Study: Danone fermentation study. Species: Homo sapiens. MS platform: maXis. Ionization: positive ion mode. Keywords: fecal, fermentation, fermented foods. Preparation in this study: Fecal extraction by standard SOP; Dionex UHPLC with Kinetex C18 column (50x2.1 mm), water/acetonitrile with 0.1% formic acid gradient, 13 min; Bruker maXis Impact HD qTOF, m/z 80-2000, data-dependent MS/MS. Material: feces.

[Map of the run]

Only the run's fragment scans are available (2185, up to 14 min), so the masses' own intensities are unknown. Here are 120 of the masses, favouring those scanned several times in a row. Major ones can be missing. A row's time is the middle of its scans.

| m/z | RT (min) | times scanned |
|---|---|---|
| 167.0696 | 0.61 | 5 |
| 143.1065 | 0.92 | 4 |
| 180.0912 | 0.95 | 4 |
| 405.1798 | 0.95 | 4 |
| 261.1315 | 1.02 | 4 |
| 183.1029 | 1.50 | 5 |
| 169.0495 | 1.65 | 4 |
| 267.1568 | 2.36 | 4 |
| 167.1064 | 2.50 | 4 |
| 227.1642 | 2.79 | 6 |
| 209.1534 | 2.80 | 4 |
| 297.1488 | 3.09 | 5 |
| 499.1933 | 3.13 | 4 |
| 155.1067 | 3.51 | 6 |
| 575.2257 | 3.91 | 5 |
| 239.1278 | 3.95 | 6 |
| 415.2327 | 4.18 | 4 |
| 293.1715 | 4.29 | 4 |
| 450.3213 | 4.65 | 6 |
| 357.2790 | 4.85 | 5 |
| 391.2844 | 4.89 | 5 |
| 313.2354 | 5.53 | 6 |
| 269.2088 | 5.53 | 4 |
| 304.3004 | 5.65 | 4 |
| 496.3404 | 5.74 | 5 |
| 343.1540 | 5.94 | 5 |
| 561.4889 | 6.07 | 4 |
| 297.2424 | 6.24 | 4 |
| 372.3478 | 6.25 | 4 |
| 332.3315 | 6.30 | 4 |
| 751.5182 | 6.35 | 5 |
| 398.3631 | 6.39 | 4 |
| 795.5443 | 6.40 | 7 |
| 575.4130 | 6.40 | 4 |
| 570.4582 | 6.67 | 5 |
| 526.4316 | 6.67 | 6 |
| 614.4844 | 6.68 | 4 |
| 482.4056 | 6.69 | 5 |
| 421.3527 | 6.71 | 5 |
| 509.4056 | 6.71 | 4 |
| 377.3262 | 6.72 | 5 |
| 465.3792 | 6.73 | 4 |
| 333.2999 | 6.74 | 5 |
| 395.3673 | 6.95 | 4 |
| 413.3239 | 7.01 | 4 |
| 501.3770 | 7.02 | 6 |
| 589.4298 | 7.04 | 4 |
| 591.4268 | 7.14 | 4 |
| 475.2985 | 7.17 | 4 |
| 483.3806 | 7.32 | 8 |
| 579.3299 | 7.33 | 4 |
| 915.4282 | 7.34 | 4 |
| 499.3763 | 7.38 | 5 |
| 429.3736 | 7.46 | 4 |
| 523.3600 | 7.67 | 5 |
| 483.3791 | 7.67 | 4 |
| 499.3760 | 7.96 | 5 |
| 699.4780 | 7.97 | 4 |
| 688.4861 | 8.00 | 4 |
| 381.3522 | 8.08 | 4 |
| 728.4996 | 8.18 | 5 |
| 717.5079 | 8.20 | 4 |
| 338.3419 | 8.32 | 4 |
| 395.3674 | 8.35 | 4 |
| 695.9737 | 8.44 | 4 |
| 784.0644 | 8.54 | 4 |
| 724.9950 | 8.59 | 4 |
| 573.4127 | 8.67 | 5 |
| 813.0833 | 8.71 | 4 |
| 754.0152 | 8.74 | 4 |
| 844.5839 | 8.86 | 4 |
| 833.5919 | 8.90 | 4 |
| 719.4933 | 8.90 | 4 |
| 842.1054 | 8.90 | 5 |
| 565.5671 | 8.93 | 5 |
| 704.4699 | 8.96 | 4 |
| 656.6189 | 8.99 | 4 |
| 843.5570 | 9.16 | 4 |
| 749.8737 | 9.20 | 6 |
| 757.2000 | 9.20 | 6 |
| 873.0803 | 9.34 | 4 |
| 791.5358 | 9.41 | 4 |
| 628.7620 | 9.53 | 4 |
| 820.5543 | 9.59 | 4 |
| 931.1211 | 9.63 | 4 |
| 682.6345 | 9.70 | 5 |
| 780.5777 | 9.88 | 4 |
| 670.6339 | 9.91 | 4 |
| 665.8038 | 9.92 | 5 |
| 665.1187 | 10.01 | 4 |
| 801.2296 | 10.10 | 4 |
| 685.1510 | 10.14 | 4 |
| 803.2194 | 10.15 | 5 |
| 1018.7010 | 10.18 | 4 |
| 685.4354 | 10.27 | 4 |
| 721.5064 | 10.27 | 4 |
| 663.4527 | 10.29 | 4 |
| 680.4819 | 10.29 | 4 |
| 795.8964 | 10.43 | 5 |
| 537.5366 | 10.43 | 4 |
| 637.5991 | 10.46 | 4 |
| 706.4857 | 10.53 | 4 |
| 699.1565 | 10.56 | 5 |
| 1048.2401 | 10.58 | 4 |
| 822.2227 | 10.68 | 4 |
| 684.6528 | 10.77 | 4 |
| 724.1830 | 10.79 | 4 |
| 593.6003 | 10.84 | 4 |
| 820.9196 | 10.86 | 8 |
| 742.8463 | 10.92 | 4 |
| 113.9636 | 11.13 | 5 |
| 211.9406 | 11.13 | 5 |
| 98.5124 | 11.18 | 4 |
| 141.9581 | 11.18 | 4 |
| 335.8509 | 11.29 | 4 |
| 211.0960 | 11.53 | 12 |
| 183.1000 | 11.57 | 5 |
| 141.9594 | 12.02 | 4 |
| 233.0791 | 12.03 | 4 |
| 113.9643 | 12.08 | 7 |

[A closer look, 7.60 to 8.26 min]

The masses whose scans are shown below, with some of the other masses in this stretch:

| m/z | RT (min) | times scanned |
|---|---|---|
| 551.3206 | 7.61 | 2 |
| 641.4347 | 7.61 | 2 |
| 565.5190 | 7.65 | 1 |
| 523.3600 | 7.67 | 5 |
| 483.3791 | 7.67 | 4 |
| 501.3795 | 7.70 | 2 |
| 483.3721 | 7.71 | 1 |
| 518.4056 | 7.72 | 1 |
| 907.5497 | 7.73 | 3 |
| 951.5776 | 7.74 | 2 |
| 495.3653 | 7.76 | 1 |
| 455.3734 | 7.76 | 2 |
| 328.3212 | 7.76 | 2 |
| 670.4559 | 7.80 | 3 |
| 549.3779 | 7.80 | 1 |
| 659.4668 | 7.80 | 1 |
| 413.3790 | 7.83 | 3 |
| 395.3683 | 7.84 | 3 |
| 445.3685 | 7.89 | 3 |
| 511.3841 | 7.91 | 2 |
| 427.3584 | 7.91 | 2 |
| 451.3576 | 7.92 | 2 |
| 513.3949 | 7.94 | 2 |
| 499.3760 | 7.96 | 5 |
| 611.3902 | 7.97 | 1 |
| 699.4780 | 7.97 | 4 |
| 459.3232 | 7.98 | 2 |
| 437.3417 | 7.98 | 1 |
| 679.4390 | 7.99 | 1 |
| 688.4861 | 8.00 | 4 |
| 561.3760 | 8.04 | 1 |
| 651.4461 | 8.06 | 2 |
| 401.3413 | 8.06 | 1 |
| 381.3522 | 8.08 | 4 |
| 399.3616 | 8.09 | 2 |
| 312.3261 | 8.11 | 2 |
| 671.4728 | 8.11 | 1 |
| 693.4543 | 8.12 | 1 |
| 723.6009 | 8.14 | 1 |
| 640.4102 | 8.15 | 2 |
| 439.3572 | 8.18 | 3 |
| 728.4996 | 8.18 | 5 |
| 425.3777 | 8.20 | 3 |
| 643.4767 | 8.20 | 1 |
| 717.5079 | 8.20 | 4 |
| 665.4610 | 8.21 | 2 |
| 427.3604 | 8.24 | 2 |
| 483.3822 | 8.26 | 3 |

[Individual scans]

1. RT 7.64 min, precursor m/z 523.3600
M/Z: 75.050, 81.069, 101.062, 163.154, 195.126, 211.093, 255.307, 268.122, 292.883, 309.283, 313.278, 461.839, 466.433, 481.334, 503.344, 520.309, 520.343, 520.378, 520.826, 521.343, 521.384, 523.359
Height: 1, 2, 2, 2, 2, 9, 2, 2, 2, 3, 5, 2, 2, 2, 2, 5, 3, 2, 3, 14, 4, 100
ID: Ion formula probably C28H52NaO7+.

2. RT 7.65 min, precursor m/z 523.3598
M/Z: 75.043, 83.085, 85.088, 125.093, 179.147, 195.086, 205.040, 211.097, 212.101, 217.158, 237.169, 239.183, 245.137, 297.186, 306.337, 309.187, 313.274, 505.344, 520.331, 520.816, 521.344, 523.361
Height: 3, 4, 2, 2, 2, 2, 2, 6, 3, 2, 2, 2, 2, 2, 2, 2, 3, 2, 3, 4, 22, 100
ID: Ion formula probably C28H52NaO7+.

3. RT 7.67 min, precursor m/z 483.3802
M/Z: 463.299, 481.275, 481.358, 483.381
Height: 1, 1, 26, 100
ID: Ion formula probably C30H52NaO3+. This scan alone may not settle the call.

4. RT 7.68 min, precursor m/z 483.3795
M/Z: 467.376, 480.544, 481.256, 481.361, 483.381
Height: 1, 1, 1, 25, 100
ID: Ion formula probably C30H52NaO3+. This scan alone may not settle the call.

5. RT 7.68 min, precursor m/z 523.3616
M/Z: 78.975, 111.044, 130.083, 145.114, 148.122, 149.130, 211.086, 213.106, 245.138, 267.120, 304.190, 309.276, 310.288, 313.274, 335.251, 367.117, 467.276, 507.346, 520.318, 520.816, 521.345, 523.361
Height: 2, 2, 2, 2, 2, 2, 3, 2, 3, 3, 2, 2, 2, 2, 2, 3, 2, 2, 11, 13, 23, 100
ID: Ion formula probably C30H51O7+. This scan alone may not settle the call.

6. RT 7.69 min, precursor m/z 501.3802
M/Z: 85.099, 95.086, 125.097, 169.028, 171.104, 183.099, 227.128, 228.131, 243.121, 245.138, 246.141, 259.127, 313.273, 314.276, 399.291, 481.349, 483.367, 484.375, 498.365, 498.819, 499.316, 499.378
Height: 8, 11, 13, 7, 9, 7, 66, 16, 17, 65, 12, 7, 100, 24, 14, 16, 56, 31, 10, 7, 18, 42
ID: Ion formula probably C28H53O7+.
Assigned peaks: m/z 95.086 C7H11+; m/z 125.097 C8H13O+; m/z 227.128 C12H19O4+; m/z 243.121 C12H19O5+; m/z 245.138 C12H21O5+; m/z 313.273 C19H37O3+ loss of C9H16O4; m/z 483.367 C28H51O6+ loss of H2O

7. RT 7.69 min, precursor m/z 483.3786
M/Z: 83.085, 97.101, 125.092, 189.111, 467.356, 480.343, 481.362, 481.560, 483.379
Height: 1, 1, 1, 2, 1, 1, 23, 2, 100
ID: Ion formula probably C30H52NaO3+. This scan alone may not settle the call.

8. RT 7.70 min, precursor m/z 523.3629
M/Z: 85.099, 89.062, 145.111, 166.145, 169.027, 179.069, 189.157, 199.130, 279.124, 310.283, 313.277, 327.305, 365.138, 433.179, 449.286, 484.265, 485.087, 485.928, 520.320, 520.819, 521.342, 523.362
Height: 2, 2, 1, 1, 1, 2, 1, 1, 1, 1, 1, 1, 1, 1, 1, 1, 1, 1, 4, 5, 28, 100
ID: Ion formula probably C30H51O7+. This scan alone may not settle the call.

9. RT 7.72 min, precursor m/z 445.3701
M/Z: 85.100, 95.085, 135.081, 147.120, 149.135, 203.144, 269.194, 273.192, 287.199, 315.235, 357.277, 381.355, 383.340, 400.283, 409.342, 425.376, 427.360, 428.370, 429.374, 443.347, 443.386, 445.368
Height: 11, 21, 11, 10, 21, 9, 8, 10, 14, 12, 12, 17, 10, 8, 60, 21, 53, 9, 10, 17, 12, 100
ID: Ion formula probably C29H49O3+. This scan alone may not settle the call.

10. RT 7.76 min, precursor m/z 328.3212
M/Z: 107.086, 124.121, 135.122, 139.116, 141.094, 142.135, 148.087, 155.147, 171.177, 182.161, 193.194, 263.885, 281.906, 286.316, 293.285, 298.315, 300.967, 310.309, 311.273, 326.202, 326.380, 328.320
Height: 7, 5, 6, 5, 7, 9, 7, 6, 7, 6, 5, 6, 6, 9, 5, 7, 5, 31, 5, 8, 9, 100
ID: Ion formula C20H42NO2+; adduct and structure open.

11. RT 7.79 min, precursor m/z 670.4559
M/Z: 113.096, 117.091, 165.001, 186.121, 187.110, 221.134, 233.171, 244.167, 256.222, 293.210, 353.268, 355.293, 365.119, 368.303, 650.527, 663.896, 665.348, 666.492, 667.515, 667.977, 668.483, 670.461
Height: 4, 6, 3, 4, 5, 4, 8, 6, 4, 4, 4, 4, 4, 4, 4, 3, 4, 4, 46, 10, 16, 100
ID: Fragments with one fitting formula: 113.096 C7H13O+. No formula scored well. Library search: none.

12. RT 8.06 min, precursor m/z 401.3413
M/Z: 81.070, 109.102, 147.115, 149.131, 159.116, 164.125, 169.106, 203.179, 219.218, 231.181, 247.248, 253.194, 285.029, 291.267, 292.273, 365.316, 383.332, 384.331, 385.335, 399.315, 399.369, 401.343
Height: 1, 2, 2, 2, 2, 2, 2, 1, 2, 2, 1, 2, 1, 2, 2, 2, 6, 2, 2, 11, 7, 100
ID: Ion C27H45O2+, likely [M+H]+ of C27H44O2; structure open.

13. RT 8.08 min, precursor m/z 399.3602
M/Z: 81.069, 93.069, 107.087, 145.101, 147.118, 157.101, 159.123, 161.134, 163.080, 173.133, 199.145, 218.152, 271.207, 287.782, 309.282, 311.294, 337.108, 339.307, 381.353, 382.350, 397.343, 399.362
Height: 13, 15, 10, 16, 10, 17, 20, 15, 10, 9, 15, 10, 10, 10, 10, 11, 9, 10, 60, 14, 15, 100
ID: Ion formula C28H47O+; adduct and structure open. This scan alone may not settle the call.

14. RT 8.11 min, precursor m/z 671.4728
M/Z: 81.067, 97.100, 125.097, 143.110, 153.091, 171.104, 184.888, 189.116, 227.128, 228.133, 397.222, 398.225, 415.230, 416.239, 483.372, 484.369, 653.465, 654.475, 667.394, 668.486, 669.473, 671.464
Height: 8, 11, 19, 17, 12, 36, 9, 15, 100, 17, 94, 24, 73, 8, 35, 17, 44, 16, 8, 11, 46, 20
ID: Ion formula probably C37H67O10+.
Assigned peaks: m/z 153.091 C9H13O2+; m/z 227.128 C12H19O4+; m/z 397.222 C21H33O7+; m/z 415.230 C21H35O8+; m/z 653.465 C37H65O9+ loss of H2O; m/z 671.464 precursor

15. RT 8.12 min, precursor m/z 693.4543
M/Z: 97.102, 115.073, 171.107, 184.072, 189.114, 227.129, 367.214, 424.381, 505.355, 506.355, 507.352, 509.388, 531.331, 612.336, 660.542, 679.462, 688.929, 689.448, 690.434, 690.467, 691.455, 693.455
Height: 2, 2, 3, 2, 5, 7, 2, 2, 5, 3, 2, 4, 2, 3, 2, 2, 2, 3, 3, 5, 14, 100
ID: Ion formula C37H66NaO10+; adduct and structure open. This scan alone may not settle the call.

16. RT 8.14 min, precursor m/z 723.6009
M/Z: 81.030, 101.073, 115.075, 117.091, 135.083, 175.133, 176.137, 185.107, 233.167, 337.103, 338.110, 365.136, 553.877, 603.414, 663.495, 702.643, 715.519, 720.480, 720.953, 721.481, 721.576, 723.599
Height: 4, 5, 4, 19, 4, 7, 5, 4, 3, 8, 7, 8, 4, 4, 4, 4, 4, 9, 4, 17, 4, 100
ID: Ion formula probably C44H80N2NaO4+. Another ion of the same compound would help confirm this.

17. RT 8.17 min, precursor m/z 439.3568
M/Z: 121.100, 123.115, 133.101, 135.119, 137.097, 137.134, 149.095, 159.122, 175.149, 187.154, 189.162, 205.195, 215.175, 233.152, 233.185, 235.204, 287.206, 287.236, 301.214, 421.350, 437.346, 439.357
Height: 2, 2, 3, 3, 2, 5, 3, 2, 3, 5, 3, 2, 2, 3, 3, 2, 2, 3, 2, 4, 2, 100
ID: Ion formula C30H47O2+; adduct and structure open.

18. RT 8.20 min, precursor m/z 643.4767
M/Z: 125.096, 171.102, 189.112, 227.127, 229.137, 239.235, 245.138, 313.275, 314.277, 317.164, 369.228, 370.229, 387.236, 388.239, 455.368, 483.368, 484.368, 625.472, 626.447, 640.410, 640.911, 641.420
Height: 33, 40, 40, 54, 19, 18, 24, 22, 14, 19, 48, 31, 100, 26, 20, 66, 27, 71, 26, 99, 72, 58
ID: Ion formula C36H67O9+; adduct and structure open. This scan alone may not settle the call.

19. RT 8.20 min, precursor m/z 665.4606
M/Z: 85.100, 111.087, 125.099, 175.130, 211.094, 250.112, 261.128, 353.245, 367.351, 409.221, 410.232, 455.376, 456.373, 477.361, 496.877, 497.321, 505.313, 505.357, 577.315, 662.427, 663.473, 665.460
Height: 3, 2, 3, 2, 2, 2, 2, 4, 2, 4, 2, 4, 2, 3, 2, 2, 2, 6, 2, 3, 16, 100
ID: Ion formula probably C36H66NaO9+. Another ion of the same compound would help confirm this.

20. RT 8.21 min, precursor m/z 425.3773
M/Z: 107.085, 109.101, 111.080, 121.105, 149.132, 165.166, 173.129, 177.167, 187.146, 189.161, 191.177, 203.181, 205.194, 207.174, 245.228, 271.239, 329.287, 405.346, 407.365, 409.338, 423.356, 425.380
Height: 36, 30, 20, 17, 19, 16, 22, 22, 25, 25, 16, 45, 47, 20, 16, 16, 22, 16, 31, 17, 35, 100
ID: Ion formula C30H49O+; adduct and structure open.

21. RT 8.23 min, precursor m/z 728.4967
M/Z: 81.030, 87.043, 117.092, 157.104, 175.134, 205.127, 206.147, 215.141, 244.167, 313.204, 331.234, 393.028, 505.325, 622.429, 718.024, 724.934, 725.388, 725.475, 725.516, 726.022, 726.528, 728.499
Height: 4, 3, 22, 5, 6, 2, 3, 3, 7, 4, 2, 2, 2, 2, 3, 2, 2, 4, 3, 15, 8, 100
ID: Fragments with one fitting formula: 117.092 C6H13O2+, 87.043 C4H7O2+. No formula scored well. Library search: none.

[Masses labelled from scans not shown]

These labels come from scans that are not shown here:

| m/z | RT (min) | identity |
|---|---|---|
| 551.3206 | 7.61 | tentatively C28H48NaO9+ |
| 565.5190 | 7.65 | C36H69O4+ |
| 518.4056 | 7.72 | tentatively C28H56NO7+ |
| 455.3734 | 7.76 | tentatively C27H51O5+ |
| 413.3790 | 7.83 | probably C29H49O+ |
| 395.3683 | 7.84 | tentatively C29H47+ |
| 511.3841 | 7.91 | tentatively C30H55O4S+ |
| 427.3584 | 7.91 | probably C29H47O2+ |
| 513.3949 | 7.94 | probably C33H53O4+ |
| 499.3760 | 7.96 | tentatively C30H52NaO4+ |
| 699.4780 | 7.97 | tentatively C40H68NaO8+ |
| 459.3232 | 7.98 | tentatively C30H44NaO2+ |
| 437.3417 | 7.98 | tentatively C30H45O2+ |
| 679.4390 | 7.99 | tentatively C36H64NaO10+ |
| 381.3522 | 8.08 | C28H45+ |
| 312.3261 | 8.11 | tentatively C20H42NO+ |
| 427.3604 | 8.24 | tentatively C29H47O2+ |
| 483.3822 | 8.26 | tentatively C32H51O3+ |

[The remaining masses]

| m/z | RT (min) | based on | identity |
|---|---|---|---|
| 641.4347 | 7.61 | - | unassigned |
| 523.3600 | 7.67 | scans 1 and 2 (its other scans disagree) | tentatively C28H52NaO7+ |
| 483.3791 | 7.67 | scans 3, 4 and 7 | tentatively C30H52NaO3+ |
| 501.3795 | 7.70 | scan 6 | tentatively C28H53O7+ |
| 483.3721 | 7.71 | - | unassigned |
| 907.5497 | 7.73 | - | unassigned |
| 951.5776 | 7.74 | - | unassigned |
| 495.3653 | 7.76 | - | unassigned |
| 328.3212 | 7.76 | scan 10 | probably C20H42NO2+ |
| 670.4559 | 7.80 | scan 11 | unassigned |
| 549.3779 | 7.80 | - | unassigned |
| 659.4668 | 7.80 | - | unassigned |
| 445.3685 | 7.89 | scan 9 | tentatively C29H49O3+ |
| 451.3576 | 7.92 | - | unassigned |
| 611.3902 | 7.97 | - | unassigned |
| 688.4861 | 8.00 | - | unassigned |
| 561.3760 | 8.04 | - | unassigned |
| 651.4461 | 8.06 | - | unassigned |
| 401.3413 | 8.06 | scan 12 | probably C27H44O2 [M+H]+ |
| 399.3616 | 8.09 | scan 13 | probably C28H47O+ |
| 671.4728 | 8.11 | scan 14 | tentatively C37H67O10+ |
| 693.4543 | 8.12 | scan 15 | probably C37H66NaO10+ |
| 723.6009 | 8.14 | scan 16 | tentatively C44H80N2NaO4+ |
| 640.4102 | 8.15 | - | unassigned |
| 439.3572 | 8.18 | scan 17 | probably C30H47O2+ |
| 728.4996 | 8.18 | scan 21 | unassigned |
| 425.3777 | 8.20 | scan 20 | probably C30H49O+ |
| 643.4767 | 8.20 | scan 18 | probably C36H67O9+ |
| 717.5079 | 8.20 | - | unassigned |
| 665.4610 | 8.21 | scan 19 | tentatively C36H66NaO9+ |